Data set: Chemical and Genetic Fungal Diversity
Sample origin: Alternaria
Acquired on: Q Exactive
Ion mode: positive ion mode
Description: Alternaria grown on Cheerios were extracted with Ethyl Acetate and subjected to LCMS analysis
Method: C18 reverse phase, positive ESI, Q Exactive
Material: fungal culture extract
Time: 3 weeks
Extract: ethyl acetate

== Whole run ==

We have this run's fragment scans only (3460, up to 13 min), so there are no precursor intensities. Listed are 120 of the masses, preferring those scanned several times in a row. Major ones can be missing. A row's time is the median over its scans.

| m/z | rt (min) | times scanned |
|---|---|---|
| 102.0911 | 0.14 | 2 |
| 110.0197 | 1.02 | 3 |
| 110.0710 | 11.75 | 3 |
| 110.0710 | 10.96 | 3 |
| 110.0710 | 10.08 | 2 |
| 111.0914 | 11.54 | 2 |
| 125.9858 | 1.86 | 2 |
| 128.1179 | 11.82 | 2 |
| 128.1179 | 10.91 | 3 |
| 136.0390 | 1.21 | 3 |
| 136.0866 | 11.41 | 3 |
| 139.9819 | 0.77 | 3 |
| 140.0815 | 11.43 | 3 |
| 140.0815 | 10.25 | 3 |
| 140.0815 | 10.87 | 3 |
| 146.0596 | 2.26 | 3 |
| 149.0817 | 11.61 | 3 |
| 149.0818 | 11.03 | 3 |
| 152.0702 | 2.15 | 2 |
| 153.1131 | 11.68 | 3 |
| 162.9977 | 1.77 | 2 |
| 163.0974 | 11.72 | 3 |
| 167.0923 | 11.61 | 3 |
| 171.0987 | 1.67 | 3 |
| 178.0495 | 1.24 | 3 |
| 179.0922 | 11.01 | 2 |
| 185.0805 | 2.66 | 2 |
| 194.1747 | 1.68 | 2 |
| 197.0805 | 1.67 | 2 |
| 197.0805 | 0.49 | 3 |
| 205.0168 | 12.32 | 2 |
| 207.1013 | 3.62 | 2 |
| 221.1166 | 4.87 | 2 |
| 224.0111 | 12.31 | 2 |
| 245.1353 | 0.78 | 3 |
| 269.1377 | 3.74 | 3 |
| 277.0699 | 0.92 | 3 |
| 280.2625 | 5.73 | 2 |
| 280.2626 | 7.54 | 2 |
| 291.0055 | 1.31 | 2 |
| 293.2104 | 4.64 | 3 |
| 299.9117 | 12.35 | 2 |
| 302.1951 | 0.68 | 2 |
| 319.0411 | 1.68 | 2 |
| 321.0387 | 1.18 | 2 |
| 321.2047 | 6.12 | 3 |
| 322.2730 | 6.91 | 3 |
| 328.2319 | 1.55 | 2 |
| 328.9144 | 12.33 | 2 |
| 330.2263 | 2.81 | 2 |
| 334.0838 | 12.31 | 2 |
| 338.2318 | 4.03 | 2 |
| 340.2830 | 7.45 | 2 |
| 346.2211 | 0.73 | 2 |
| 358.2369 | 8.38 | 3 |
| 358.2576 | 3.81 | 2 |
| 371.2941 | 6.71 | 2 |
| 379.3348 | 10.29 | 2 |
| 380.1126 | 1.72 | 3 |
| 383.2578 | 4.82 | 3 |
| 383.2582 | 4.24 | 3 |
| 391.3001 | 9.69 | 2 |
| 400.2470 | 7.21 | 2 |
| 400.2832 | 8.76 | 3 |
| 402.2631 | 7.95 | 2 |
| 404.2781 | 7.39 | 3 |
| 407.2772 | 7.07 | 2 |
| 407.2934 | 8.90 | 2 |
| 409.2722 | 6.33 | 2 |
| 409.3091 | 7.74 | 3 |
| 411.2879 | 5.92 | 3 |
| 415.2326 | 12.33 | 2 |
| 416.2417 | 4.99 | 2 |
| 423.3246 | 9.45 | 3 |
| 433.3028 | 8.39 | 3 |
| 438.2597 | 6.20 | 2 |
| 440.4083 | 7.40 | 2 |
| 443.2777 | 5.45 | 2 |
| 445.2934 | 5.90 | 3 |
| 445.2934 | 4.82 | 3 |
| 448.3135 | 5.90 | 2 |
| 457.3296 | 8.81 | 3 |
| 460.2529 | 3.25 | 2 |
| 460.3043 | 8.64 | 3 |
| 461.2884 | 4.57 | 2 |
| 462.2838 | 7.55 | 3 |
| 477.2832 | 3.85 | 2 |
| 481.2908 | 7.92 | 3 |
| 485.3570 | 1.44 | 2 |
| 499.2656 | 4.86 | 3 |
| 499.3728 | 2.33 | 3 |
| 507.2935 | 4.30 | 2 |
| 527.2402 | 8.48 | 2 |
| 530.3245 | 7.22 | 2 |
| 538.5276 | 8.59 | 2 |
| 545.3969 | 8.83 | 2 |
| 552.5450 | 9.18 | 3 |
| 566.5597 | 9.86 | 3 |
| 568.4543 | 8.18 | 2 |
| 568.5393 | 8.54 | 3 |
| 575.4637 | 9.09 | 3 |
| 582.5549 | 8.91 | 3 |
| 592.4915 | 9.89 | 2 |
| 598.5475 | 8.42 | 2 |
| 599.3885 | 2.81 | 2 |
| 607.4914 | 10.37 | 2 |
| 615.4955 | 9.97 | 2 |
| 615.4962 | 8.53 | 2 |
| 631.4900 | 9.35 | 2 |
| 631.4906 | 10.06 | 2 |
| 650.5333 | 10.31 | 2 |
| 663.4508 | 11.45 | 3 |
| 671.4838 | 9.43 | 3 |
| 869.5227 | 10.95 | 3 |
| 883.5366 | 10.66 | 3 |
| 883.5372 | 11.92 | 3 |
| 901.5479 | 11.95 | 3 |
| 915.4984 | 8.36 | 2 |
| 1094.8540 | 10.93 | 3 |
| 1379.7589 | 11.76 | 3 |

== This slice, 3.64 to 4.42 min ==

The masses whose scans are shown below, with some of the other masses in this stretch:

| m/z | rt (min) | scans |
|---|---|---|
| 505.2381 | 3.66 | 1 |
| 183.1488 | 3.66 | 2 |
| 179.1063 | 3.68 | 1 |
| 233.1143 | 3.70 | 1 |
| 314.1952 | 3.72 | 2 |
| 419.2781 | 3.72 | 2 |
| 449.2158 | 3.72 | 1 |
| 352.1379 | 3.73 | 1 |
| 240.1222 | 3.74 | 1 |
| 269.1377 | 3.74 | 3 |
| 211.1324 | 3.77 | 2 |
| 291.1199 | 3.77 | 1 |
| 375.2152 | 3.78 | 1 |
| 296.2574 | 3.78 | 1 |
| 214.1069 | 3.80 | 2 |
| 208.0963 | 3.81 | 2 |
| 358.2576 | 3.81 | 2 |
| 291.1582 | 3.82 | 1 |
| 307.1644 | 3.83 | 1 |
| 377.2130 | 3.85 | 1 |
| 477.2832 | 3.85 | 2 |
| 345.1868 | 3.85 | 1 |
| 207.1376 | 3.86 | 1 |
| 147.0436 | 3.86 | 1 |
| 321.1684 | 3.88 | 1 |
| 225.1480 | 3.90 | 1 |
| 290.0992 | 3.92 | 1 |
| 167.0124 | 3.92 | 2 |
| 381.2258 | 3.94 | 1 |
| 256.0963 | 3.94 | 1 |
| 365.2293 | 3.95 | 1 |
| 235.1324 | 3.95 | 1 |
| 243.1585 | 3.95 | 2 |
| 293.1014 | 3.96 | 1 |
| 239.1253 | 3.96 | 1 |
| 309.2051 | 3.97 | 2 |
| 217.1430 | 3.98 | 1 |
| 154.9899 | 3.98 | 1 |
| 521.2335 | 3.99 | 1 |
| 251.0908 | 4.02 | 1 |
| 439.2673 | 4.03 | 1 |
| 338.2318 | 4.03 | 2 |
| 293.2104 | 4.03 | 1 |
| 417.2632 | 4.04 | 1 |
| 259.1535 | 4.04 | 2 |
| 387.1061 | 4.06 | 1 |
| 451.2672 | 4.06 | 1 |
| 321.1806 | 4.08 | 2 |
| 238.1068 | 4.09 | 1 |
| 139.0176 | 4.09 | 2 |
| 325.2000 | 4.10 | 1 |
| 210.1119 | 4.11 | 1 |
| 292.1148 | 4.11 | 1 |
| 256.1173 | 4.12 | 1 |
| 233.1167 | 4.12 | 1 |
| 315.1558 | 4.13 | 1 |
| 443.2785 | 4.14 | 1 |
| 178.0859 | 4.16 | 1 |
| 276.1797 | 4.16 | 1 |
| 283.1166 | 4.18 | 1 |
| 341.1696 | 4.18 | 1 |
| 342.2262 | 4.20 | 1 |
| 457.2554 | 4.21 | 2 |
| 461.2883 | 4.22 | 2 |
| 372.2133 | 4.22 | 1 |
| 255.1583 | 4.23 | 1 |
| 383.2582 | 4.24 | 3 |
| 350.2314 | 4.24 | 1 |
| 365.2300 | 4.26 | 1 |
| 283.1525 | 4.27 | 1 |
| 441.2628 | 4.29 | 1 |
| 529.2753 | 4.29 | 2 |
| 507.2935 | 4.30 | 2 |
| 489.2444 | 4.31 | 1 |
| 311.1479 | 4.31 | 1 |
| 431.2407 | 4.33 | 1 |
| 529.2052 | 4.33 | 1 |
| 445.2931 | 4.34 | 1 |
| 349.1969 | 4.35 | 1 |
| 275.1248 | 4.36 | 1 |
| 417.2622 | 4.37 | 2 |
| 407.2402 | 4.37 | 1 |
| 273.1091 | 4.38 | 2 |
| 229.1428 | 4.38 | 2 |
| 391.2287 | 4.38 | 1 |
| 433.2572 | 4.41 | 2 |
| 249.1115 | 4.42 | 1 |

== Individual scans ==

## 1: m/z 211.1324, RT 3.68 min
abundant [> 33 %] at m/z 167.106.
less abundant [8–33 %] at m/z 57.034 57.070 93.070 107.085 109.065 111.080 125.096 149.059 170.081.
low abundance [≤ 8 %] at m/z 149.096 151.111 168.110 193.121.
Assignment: Composition C12H19O3+; not identified further. Estimated probability 1.00.
Peak formulas, by exact mass:
  m/z 57.034 C3H5O+
  m/z 57.070 C4H9+
  m/z 93.070 C7H9+
  m/z 107.085 C8H11+
  m/z 109.065 C7H9O+
  m/z 111.080 C7H11O+
  m/z 125.096 C8H13O+ (loss of C4H6O2)
  m/z 149.059 C9H9O2+
  m/z 149.096 C10H13O+ (loss of C2H6O2)
  m/z 151.111 C10H15O+ (loss of C2H4O2)
  m/z 167.106 C10H15O2+ (loss of C2H4O)
  m/z 193.121 C12H17O2+ (loss of H2O)

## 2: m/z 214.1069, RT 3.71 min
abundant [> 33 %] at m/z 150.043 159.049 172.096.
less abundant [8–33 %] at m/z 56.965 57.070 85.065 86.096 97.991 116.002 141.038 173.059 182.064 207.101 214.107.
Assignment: Likely formula C10H15NO4 ([M+H]+, ion C10H16NO4+). Much of the strong signal is not assigned to this ion.

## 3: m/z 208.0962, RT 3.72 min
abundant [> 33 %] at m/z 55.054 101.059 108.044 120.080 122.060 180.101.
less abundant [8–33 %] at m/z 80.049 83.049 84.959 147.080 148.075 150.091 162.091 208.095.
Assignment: Composition C11H14NO3+; not identified further. Estimated probability 0.99.
Peak formulas, by exact mass:
  m/z 55.054 C4H7+
  m/z 80.049 C5H6N+
  m/z 83.049 C5H7O+
  m/z 101.059 C5H9O2+
  m/z 108.044 C6H6NO+
  m/z 120.080 C8H10N+ (loss of C3H4O3)
  m/z 122.060 C7H8NO+ (loss of C4H6O2)
  m/z 147.080 C10H11O+ (loss of CH3NO2)
  m/z 148.075 C9H10NO+ (loss of C2H4O2)
  m/z 150.091 C9H12NO+ (loss of C2H2O2)
  m/z 162.091 C10H12NO+ (loss of CH2O2)
  m/z 180.101 C10H14NO2+ (loss of CO)
  m/z 208.095 precursor

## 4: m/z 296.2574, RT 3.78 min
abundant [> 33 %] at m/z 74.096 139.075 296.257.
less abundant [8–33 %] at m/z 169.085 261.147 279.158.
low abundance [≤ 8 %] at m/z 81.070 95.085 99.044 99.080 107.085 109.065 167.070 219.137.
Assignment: Composition C18H34NO2+; not identified further. Estimated probability 0.99.
Peak formulas, by exact mass:
  m/z 81.070 C6H9+
  m/z 95.085 C7H11+
  m/z 99.044 C5H7O2+
  m/z 99.080 C6H11O+
  m/z 107.085 C8H11+
  m/z 109.065 C7H9O+
  m/z 139.075 C8H11O2+
  m/z 296.257 precursor

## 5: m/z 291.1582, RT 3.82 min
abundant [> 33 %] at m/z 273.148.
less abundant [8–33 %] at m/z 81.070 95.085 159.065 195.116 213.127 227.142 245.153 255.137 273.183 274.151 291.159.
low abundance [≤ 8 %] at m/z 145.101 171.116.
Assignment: Likely formula C17H22O4 ([M+H]+, ion C17H23O4+). Estimated probability 0.84.
Peak formulas, by exact mass:
  m/z 81.070 C6H9+
  m/z 95.085 C7H11+
  m/z 145.101 C11H13+
  m/z 159.065 C7H11O4+
  m/z 171.116 C13H15+
  m/z 195.116 C15H15+
  m/z 213.127 C15H17O+ (loss of C2H6O3)
  m/z 227.142 C16H19O+ (loss of CH2O2 + H2O)
  m/z 245.153 C16H21O2+ (loss of CH2O2)
  m/z 255.137 C17H19O2+ (loss of 2 H2O)
  m/z 273.148 C17H21O3+ (loss of H2O)
  m/z 291.159 precursor
Possible structures for C17H22O4 [M+H]+ (probability):
  Platensic Acid, CC12CC34C=CC(=O)C(C)(CCC(=O)O)C3C(CC1C4)O2: 0.22
  13-Hydroxyplatencinic Acid, C=C1CC23C=CC(=O)C(C)(CCC(=O)O)C2CC1CC3O: 0.07
  something else: 0.71

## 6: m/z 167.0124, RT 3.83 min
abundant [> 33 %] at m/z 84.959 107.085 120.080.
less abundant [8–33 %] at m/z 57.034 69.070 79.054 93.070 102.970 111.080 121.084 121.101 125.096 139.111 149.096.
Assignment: Reads as inorganic or metal-containing ion. This scan alone may not settle the call. Estimated probability 0.78.

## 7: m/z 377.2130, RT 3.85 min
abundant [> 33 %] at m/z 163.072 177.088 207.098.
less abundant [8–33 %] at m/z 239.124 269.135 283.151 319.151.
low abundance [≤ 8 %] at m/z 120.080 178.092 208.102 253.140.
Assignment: C14H28N6O6, [M+H]+, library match (level 2). SMILES COCN(CO)c1nc(N(COC)COC)nc(N(COC)COC)n1.
Peak formulas, by exact mass:
  m/z 163.072 C6H7N6+
  m/z 177.088 C7H9N6+
  m/z 207.098 C8H11N6O+
  m/z 283.151 C11H19N6O3+

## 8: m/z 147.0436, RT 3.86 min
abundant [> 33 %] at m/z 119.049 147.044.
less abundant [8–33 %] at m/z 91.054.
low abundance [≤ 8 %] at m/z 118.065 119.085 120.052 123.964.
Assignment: Composition C9H7O2+; not identified further. Estimated probability 1.00.
Peak formulas, by exact mass:
  m/z 91.054 C7H7+ (loss of C2O2)
  m/z 119.049 C8H7O+ (loss of CO)
  m/z 147.044 precursor

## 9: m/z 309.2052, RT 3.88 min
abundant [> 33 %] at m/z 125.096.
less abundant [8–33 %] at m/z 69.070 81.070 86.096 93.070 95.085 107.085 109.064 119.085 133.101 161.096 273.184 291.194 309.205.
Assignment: Losses from the precursor: H2O to 291.194, 2 H2O to 273.184. Fragments with one fitting formula: 133.101 C10H13+, 125.096 C8H13O+, 119.085 C9H11+, 109.064 C7H9O+, 107.085 C8H11+, 95.085 C7H11+, 93.070 C7H9+, 86.096 C5H12N+, 81.070 C6H9+, 69.070 C5H9+. Commonly read as 86.096 (leucine or isoleucine immonium), though other structures fit.

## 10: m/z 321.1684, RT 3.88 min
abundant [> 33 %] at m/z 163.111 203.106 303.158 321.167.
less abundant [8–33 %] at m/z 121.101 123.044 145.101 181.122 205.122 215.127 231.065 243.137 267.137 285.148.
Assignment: Likely formula C18H24O5 ([M+H]+, ion C18H25O5+). Estimated probability 0.84.
Peak formulas, by exact mass:
  m/z 123.044 C7H7O2+
  m/z 145.101 C11H13+
  m/z 163.111 C11H15O+
  m/z 181.122 C11H17O2+
  m/z 203.106 C13H15O2+
  m/z 205.122 C13H17O2+
  m/z 215.127 C11H19O4+
  m/z 243.137 C16H19O2+ (loss of C2H6O3)
  m/z 267.137 C18H19O2+ (loss of 3 H2O)
  m/z 285.148 C18H21O3+ (loss of 2 H2O)
  m/z 303.158 C18H23O4+ (loss of H2O)
  m/z 321.167 precursor
Possible structures for C18H24O5 [M+H]+ (probability):
  Tricycloalternarene a, CC(CCC(=O)O)C1=CCC2(C)OC3=C(CC12)C(=O)C(O)CC3: 0.08
  Tricycloalternarene L, CC(CCC(=O)O)C1=CCC2(C)OC3=C(CC12)C(=O)CCC3O: 0.06
  something else: 0.86

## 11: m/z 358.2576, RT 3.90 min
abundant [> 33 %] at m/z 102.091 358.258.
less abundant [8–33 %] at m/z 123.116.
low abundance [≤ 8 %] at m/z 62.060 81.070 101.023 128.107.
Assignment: Ion formula probably C19H36NO5+. Estimated probability 0.61.
Peak formulas, by exact mass:
  m/z 62.060 C2H8NO+
  m/z 81.070 C6H9+
  m/z 101.023 C4H5O3+
  m/z 102.091 C5H12NO+
  m/z 123.116 C9H15+
  m/z 128.107 C7H14NO+
  m/z 358.258 precursor
Possible structures for C19H35NO5 [M+H]+ (probability):
  CCCCOC(=O)CCC(=O)OC1CC(C)(C)N(CCO)C(C)(C)C1 (in silico): 0.12
  something else: 0.88

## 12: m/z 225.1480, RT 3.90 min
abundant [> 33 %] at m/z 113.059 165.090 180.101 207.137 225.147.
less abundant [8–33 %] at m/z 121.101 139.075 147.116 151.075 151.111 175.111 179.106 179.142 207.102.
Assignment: Likely formula C13H20O3 ([M+H]+, ion C13H21O3+). Estimated probability 0.92.
Peak formulas, by exact mass:
  m/z 113.059 C6H9O2+
  m/z 139.075 C8H11O2+ (loss of C5H10O)
  m/z 147.116 C11H15+ (loss of C2H6O3)
  m/z 151.075 C9H11O2+ (loss of C4H10O)
  m/z 151.111 C10H15O+ (loss of C3H6O2)
  m/z 165.090 C10H13O2+ (loss of C3H8O)
  m/z 175.111 C12H15O+
  m/z 179.106 C11H15O2+ (loss of C2H6O)
  m/z 179.142 C12H19O+ (loss of CH2O2)
  m/z 207.137 C13H19O2+ (loss of H2O)
  m/z 225.147 precursor
Possible structures for C13H20O3 [M+H]+ (probability):
  COC1=C(C)C(=O)C(=CC(C)(C)O)C1(C)C: 0.07
  Methyl jasmonate, CCC=CCC1C(=O)CCC1CC(=O)OC: 0.05
  something else: 0.88

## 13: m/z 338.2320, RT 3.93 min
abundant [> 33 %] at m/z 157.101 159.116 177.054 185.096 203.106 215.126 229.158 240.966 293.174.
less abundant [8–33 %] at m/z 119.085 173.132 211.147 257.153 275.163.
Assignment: Ion formula probably C19H32NO4+. This scan alone may not settle the call. Estimated probability 0.87.
Peak formulas, by exact mass:
  m/z 119.085 C9H11+
  m/z 157.101 C12H13+
  m/z 159.116 C12H15+
  m/z 173.132 C13H17+
  m/z 177.054 C10H9O3+
  m/z 185.096 C13H13O+
  m/z 211.147 C16H19+
  m/z 229.158 C16H21O+
  m/z 257.153 C17H21O2+
  m/z 275.163 C17H23O3+
  m/z 293.174 C17H25O4+ (loss of C2H7N)

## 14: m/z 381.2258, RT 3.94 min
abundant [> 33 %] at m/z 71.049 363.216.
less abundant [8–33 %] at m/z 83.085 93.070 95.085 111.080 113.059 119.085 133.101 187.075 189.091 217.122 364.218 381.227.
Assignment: Ion formula probably C21H33O6+. Estimated probability 0.81.
Peak formulas, by exact mass:
  m/z 71.049 C4H7O+
  m/z 83.085 C6H11+
  m/z 93.070 C7H9+
  m/z 95.085 C7H11+
  m/z 111.080 C7H11O+
  m/z 113.059 C6H9O2+
  m/z 119.085 C9H11+
  m/z 133.101 C10H13+
  m/z 187.075 C12H11O2+
  m/z 189.091 C12H13O2+
  m/z 217.122 C14H17O2+
  m/z 363.216 C21H31O5+ (loss of H2O)
  m/z 381.227 precursor

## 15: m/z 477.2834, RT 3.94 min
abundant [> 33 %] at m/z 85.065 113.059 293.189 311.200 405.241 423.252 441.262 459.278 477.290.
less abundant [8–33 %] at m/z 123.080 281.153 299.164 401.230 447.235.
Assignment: Likely formula C27H40O7 ([M+H]+, ion C27H41O7+). Estimated probability 0.79.
Peak formulas, by exact mass:
  m/z 85.065 C5H9O+
  m/z 113.059 C6H9O2+
  m/z 123.080 C8H11O+
  m/z 299.164 C19H23O3+
  m/z 311.200 C21H27O2+
  m/z 401.230 C24H33O5+ (loss of C3H8O2)
  m/z 405.241 C27H33O3+
  m/z 423.252 C27H35O4+ (loss of 3 H2O)
  m/z 441.262 C27H37O5+ (loss of 2 H2O)

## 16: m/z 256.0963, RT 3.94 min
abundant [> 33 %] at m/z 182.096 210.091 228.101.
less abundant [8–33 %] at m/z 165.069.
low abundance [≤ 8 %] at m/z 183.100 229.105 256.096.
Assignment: Composition C15H14NO3+; not identified further. Estimated probability 0.99.
Peak formulas, by exact mass:
  m/z 165.069 C13H9+ (loss of C2H5NO3)
  m/z 182.096 C13H12N+ (loss of C2H2O3)
  m/z 210.091 C14H12NO+ (loss of CH2O2)
  m/z 228.101 C14H14NO2+ (loss of CO)
  m/z 256.096 precursor

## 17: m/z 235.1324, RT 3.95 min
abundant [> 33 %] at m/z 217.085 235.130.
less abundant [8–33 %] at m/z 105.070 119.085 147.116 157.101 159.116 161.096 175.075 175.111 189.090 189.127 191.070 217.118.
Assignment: Losses from the precursor: CH2O2 to 189.127, C2H6O to 189.090, C2H4O2 to 175.111. Fragments with one fitting formula: 159.116 C12H15+, 157.101 C12H13+, 147.116 C11H15+, 119.085 C9H11+, 105.070 C8H9+.

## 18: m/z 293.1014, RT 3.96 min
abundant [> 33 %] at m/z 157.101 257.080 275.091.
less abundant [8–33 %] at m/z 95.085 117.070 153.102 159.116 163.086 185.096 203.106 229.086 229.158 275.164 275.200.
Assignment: Composition C15H17O6+; not identified further. Estimated probability 1.00.
Peak formulas, by exact mass:
  m/z 95.085 C7H11+
  m/z 117.070 C9H9+
  m/z 157.101 C12H13+
  m/z 159.116 C12H15+
  m/z 185.096 C13H13O+
  m/z 203.106 C13H15O2+ (loss of C2H2O4)
  m/z 229.086 C14H13O3+ (loss of CH2O2 + H2O)
  m/z 257.080 C15H13O4+ (loss of 2 H2O)
  m/z 275.091 C15H15O5+ (loss of H2O)
Possible structures for C15H16O6 [M+H]+ (probability):
  Altenuene, COc1cc(O)c2c(c1)C1=CC(O)C(O)CC1(C)OC2=O: 0.26
  something else: 0.74

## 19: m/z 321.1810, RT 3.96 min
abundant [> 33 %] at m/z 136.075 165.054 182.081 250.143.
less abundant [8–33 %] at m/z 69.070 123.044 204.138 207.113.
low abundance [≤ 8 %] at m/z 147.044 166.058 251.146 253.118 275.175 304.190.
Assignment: Likely formula C17H24N2O4 ([M+H]+, ion C17H25N2O4+). Estimated probability 0.78.
Peak formulas, by exact mass:
  m/z 69.070 C5H9+
  m/z 123.044 C7H7O2+
  m/z 136.075 C8H10NO+
  m/z 147.044 C9H7O2+
  m/z 165.054 C9H9O3+
  m/z 182.081 C9H12NO3+
  m/z 204.138 C13H18NO+
  m/z 207.113 C11H15N2O2+
  m/z 250.143 C14H20NO3+ (loss of C3H5NO)
  m/z 253.118 C12H17N2O4+ (loss of C5H8)
  m/z 275.175 C16H23N2O2+ (loss of CH2O2)
Possible structures for C17H24N2O4 [M+H]+ (probability):
  CC(C)=CCOc1ccc(CC(NC(=O)C(C)N)C(=O)O)cc1 (in silico): 0.15
  something else: 0.85

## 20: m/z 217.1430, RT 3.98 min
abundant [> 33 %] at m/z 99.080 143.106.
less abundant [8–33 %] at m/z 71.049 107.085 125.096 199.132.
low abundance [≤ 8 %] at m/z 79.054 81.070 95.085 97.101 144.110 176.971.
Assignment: Likely formula C11H20O4 ([M+H]+, ion C11H21O4+). Estimated probability 0.96.
Peak formulas, by exact mass:
  m/z 71.049 C4H7O+
  m/z 79.054 C6H7+
  m/z 81.070 C6H9+
  m/z 95.085 C7H11+
  m/z 97.101 C7H13+
  m/z 99.080 C6H11O+
  m/z 107.085 C8H11+
  m/z 125.096 C8H13O+ (loss of C3H8O3)
  m/z 143.106 C8H15O2+ (loss of C3H6O2)
  m/z 199.132 C11H19O3+ (loss of H2O)

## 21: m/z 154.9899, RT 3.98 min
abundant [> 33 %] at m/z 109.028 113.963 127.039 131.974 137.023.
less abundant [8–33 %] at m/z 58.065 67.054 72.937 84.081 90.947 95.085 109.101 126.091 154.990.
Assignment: Likely iron adduct ion: FeC4H7N2O+. Estimated probability 0.93.

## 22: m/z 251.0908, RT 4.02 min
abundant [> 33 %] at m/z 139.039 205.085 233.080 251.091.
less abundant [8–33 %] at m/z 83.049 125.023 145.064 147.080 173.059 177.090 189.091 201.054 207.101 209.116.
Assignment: Likely formula C13H14O5 ([M+H]+, ion C13H15O5+). Estimated probability 0.96.
Peak formulas, by exact mass:
  m/z 83.049 C5H7O+
  m/z 125.023 C6H5O3+
  m/z 139.039 C7H7O3+
  m/z 145.064 C10H9O+
  m/z 147.080 C10H11O+
  m/z 173.059 C11H9O2+ (loss of C2H6O3)
  m/z 177.090 C11H13O2+ (loss of C2H2O3)
  m/z 189.091 C12H13O2+ (loss of CH2O3)
  m/z 201.054 C12H9O3+
  m/z 205.085 C12H13O3+ (loss of CH2O2)
  m/z 207.101 C12H15O3+ (loss of CO2)
  m/z 233.080 C13H13O4+ (loss of H2O)
  m/z 251.091 precursor

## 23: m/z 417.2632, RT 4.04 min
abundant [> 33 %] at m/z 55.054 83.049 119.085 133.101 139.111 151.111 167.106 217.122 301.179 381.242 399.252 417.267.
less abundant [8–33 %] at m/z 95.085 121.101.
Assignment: Ion formula probably C25H37O5+. Estimated probability 0.81.
Peak formulas, by exact mass:
  m/z 55.054 C4H7+
  m/z 83.049 C5H7O+
  m/z 95.085 C7H11+
  m/z 119.085 C9H11+
  m/z 133.101 C10H13+
  m/z 139.111 C9H15O+
  m/z 151.111 C10H15O+
  m/z 167.106 C10H15O2+
  m/z 217.122 C14H17O2+
  m/z 301.179 C19H25O3+
  m/z 381.242 C25H33O3+ (loss of 2 H2O)
  m/z 399.252 C25H35O4+ (loss of H2O)
  m/z 417.267 precursor

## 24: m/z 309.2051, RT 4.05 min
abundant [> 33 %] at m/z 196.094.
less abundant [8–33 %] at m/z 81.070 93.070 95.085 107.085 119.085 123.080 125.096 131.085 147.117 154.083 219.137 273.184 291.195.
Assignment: Composition C18H29O4+; not identified further. Estimated probability 1.00.
Peak formulas, by exact mass:
  m/z 81.070 C6H9+
  m/z 93.070 C7H9+
  m/z 95.085 C7H11+
  m/z 107.085 C8H11+
  m/z 119.085 C9H11+
  m/z 123.080 C8H11O+
  m/z 125.096 C8H13O+
  m/z 131.085 C10H11+
  m/z 147.117 C11H15+
  m/z 219.137 C14H19O2+ (loss of C4H10O2)
  m/z 273.184 C18H25O2+ (loss of 2 H2O)
  m/z 291.195 C18H27O3+ (loss of H2O)

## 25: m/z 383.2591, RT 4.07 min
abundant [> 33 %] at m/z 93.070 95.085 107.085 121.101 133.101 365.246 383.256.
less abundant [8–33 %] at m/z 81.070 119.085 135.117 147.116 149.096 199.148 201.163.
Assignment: Fragments with one fitting formula: 149.096 C10H13O+, 147.116 C11H15+, 135.117 C10H15+, 133.101 C10H13+, 119.085 C9H11+, 107.085 C8H11+, 95.085 C7H11+, 93.070 C7H9+, 81.070 C6H9+.

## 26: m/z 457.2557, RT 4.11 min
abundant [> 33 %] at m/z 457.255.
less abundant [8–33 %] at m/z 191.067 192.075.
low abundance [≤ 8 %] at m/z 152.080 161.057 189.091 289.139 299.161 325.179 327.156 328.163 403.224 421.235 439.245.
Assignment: Likely formula C25H38O6 ([M+Na]+, ion C25H38NaO6+). This scan alone may not settle the call. Estimated probability 0.85.
Peak formulas, by exact mass:
  m/z 161.057 C8H10NaO2+
  m/z 189.091 C12H13O2+
  m/z 191.067 C9H12NaO3+
  m/z 289.139 C15H22NaO4+
  m/z 299.161 C17H24NaO3+
  m/z 327.156 C18H24NaO4+
  m/z 328.163 C18H25NaO4+•
  m/z 439.245 C25H36NaO5+ (loss of H2O)
  m/z 457.255 precursor

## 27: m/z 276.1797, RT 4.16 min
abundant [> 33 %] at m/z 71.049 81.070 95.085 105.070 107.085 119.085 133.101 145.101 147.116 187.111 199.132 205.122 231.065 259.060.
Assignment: Likely formula C13H22O5 ([M+NH4]+, ion C13H26NO5+). Estimated probability 0.92.
Peak formulas, by exact mass:
  m/z 71.049 C4H7O+
  m/z 81.070 C6H9+
  m/z 95.085 C7H11+
  m/z 105.070 C8H9+
  m/z 107.085 C8H11+
  m/z 119.085 C9H11+
  m/z 133.101 C10H13+
  m/z 145.101 C11H13+
  m/z 147.116 C11H15+
  m/z 187.111 C13H15O+
  m/z 199.132 C11H19O3+ (loss of C2H7NO2)
  m/z 205.122 C13H17O2+

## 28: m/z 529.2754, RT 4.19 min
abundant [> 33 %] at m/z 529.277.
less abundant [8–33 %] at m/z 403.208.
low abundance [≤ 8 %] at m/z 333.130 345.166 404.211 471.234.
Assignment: Likely formula C28H42O8 ([M+Na]+, ion C28H42NaO8+). Estimated probability 0.72.
Peak formulas, by exact mass:
  m/z 333.130 C16H22NaO6+
  m/z 345.166 C18H26NaO5+
  m/z 403.208 C21H32NaO6+
  m/z 471.234 C25H36NaO7+ (loss of C3H6O)
  m/z 529.277 precursor

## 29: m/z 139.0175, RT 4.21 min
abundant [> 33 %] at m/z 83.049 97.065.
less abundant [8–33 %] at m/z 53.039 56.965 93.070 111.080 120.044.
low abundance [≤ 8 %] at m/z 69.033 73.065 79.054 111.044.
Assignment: Likely calcium adduct ion: CaC4H7N2O+. This scan alone may not settle the call. Estimated probability 0.77.

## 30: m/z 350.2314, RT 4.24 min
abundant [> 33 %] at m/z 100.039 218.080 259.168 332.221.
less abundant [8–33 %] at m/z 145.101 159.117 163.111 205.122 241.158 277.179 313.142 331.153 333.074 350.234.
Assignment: Composition C20H32NO4+; not identified further. Estimated probability 0.99.
Peak formulas, by exact mass:
  m/z 100.039 C4H6NO2+
  m/z 145.101 C11H13+
  m/z 159.117 C12H15+
  m/z 163.111 C11H15O+
  m/z 205.122 C13H17O2+
  m/z 241.158 C17H21O+
  m/z 259.168 C17H23O2+ (loss of C3H9NO2)
  m/z 277.179 C17H25O3+ (loss of C3H7NO)
  m/z 332.221 C20H30NO3+ (loss of H2O)
  m/z 350.234 precursor

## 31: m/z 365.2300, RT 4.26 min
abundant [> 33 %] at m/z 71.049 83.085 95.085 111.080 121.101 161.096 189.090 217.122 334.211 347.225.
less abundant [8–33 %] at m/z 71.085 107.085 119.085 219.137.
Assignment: Likely formula C21H32O5 ([M+H]+, ion C21H33O5+). Estimated probability 0.80.
Peak formulas, by exact mass:
  m/z 71.049 C4H7O+
  m/z 71.085 C5H11+
  m/z 83.085 C6H11+
  m/z 95.085 C7H11+
  m/z 107.085 C8H11+
  m/z 111.080 C7H11O+
  m/z 119.085 C9H11+
  m/z 161.096 C11H13O+
  m/z 189.090 C12H13O2+
  m/z 217.122 C14H17O2+
  m/z 219.137 C14H19O2+

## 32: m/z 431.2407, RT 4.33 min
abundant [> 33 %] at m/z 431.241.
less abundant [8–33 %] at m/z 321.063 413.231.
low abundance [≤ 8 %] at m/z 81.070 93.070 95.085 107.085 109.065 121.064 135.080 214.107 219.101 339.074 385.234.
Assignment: Composition C25H35O6+; not identified further. Estimated probability 0.97.
Peak formulas, by exact mass:
  m/z 81.070 C6H9+
  m/z 93.070 C7H9+
  m/z 95.085 C7H11+
  m/z 107.085 C8H11+
  m/z 109.065 C7H9O+
  m/z 121.064 C8H9O+
  m/z 135.080 C9H11O+
  m/z 219.101 C13H15O3+
  m/z 413.231 C25H33O5+ (loss of H2O)
  m/z 431.241 precursor

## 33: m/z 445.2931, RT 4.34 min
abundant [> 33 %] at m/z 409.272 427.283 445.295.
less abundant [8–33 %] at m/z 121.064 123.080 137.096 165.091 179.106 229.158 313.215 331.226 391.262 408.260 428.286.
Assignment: Level 3: related to the [M+H]+ ion of a known compound, C=C1CCC2(OC1)OC1CC3C4CC=C5CC(O)CC(OC6OCC(O)C(O)C6O)C5(C)C4CCC3(C)C1(O)C2C, with -C5H8O4 (-132.0423 Da). So [M+H]+ of C27H40O5. The formula is firmer than the structure.
Peak formulas, by exact mass:
  m/z 121.064 C8H9O+
  m/z 123.080 C8H11O+
  m/z 137.096 C9H13O+
  m/z 165.091 C10H13O2+
  m/z 179.106 C11H15O2+
  m/z 229.158 C16H21O+
  m/z 391.262 C27H35O2+ (loss of 3 H2O)
  m/z 409.272 C27H37O3+ (loss of 2 H2O)
  m/z 427.283 C27H39O4+ (loss of H2O)
  m/z 445.295 precursor

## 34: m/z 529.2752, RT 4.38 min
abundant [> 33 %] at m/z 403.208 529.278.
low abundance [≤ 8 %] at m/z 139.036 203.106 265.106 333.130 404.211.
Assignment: Likely formula C28H42O8 ([M+Na]+, ion C28H42NaO8+). Estimated probability 0.70.
Peak formulas, by exact mass:
  m/z 139.036 C5H8NaO3+
  m/z 203.106 C13H15O2+
  m/z 265.106 C14H17O5+
  m/z 333.130 C16H22NaO6+
  m/z 403.208 C21H32NaO6+
  m/z 529.278 precursor

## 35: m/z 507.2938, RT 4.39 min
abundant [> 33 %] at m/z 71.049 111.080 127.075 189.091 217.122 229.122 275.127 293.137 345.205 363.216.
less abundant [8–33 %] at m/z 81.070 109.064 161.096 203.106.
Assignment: Appears at about the same time as scan 28, and the two masses fit one molecule, C28H42O8, as [M+Na]+ there and [M+H]+ here. So this ion is probably C28H43O8+.
Peak formulas, by exact mass:
  m/z 71.049 C4H7O+
  m/z 81.070 C6H9+
  m/z 109.064 C7H9O+
  m/z 111.080 C7H11O+
  m/z 127.075 C7H11O2+
  m/z 161.096 C11H13O+
  m/z 189.091 C12H13O2+
  m/z 203.106 C13H15O2+
  m/z 217.122 C14H17O2+
  m/z 229.122 C15H17O2+
  m/z 275.127 C16H19O4+
  m/z 293.137 C16H21O5+
  m/z 345.205 C21H29O4+
  m/z 363.216 C21H31O5+

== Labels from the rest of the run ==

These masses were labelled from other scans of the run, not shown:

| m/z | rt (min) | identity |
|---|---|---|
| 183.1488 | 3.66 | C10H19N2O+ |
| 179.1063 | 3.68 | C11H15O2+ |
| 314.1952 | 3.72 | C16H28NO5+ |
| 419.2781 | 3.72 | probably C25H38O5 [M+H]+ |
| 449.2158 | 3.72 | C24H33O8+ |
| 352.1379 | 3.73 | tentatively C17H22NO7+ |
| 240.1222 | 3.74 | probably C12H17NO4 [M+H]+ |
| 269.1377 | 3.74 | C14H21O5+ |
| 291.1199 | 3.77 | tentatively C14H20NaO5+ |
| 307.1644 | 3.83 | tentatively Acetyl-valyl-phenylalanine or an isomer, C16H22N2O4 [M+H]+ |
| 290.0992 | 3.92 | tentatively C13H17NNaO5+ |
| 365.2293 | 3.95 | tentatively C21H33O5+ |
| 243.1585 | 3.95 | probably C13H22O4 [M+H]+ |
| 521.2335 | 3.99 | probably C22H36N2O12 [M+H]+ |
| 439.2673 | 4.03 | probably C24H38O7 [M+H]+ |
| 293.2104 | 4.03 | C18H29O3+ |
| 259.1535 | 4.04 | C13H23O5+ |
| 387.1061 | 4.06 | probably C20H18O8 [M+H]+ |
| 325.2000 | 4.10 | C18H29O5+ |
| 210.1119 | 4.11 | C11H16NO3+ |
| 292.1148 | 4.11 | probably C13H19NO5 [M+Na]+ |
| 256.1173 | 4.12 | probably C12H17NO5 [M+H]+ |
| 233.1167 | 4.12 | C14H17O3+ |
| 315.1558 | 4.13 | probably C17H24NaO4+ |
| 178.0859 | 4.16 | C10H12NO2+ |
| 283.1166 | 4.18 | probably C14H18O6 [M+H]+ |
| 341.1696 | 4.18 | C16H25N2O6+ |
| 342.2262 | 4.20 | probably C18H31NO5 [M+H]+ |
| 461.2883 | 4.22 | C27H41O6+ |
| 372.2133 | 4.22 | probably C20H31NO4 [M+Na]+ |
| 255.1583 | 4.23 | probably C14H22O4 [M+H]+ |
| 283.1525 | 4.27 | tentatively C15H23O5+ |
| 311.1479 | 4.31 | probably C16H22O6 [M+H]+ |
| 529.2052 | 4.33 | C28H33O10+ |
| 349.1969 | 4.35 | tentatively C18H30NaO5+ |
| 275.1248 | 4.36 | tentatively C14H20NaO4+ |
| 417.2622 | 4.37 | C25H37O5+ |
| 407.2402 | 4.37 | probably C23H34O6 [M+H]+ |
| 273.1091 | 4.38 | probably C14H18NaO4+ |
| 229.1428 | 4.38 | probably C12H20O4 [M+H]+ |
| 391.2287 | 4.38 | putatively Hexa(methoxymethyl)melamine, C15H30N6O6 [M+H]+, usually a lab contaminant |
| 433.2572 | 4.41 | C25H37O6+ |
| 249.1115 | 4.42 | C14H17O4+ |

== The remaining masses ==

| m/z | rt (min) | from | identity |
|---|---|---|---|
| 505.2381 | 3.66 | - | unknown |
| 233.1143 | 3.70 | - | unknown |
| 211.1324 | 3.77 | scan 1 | C12H19O3+ |
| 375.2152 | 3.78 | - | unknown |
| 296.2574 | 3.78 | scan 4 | C18H34NO2+ |
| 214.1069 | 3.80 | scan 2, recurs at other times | probably C10H15NO4 [M+H]+ (the spectrum may be mixed) (perhaps background, or a peak's tail) |
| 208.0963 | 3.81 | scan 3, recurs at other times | C11H14NO3+ (perhaps background, or a peak's tail) |
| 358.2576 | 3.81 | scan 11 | tentatively C19H36NO5+ |
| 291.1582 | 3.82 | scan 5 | probably C17H22O4 [M+H]+ |
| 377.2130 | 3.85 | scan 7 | putatively COCN(CO)c1nc(N(COC)COC)nc(N(COC)COC)n1, C14H28N6O6 [M+H]+, usually a lab contaminant |
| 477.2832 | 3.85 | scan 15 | probably C27H40O7 [M+H]+ |
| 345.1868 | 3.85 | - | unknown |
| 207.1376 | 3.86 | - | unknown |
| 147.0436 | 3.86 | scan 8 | C9H7O2+ |
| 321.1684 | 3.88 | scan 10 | probably C18H24O5 [M+H]+ |
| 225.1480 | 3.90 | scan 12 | probably C13H20O3 [M+H]+ |
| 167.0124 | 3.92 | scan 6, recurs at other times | probably an inorganic or metal-containing ion (perhaps background, or a peak's tail) |
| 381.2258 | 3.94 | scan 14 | tentatively C21H33O6+ |
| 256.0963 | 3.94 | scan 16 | C15H14NO3+ |
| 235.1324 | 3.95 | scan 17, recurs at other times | unknown (perhaps background, or a peak's tail) |
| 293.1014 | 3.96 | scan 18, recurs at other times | C15H17O6+ (perhaps background, or a peak's tail) |
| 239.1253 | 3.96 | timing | probably [M+Na]+ of the molecule that gives 217.1430 (C11H20O4) |
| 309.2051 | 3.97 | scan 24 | C18H29O4+ |
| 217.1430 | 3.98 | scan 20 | probably C11H20O4 [M+H]+ |
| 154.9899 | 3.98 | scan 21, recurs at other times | probably an iron adduct ion (perhaps background, or a peak's tail) |
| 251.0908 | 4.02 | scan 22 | probably C13H14O5 [M+H]+ |
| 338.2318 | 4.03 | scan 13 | tentatively C19H32NO4+ |
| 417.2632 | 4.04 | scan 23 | tentatively C25H37O5+ |
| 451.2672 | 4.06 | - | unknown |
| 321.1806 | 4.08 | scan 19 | probably C17H24N2O4 [M+H]+ |
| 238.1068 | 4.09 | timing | probably [M+H-H2O]+ of the molecule that gives 256.1173 (C12H17NO5) |
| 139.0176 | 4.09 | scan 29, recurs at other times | probably a calcium adduct ion (perhaps background, or a peak's tail) |
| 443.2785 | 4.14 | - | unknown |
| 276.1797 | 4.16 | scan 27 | probably C13H22O5 [M+NH4]+ |
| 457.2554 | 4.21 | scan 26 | probably C25H38O6 [M+Na]+ |
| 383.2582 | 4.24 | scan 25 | unknown |
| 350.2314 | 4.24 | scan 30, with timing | probably [M+H]+ of the molecule that gives 372.2133 (C20H31NO4) |
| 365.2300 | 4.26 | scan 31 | probably C21H32O5 [M+H]+ |
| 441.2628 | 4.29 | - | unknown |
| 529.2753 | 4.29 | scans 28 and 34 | probably C28H42O8 [M+Na]+ |
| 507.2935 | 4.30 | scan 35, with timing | probably [M+H]+ of the molecule that gives 529.2753 (C28H42O8) |
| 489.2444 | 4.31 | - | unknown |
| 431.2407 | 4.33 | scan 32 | C25H35O6+ |
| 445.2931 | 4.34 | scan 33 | probably C27H40O5 [M+H]+ |

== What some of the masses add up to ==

- At 3.98 min, 2 masses probably come from one molecule, C11H20O4: 217.1430 [M+H]+ and 239.1253 [M+Na]+.
- At 4.12 min, 2 masses probably come from one molecule, C12H17NO5: 256.1173 [M+H]+ and 238.1068 [M+H-H2O]+.
- At 4.22 min, 2 masses probably come from one molecule, C20H31NO4: 372.2133 [M+Na]+ and 350.2314 [M+H]+.
- At 4.29 min, 2 masses probably come from one molecule, C28H42O8: 529.2753 [M+Na]+ and 507.2935 [M+H]+.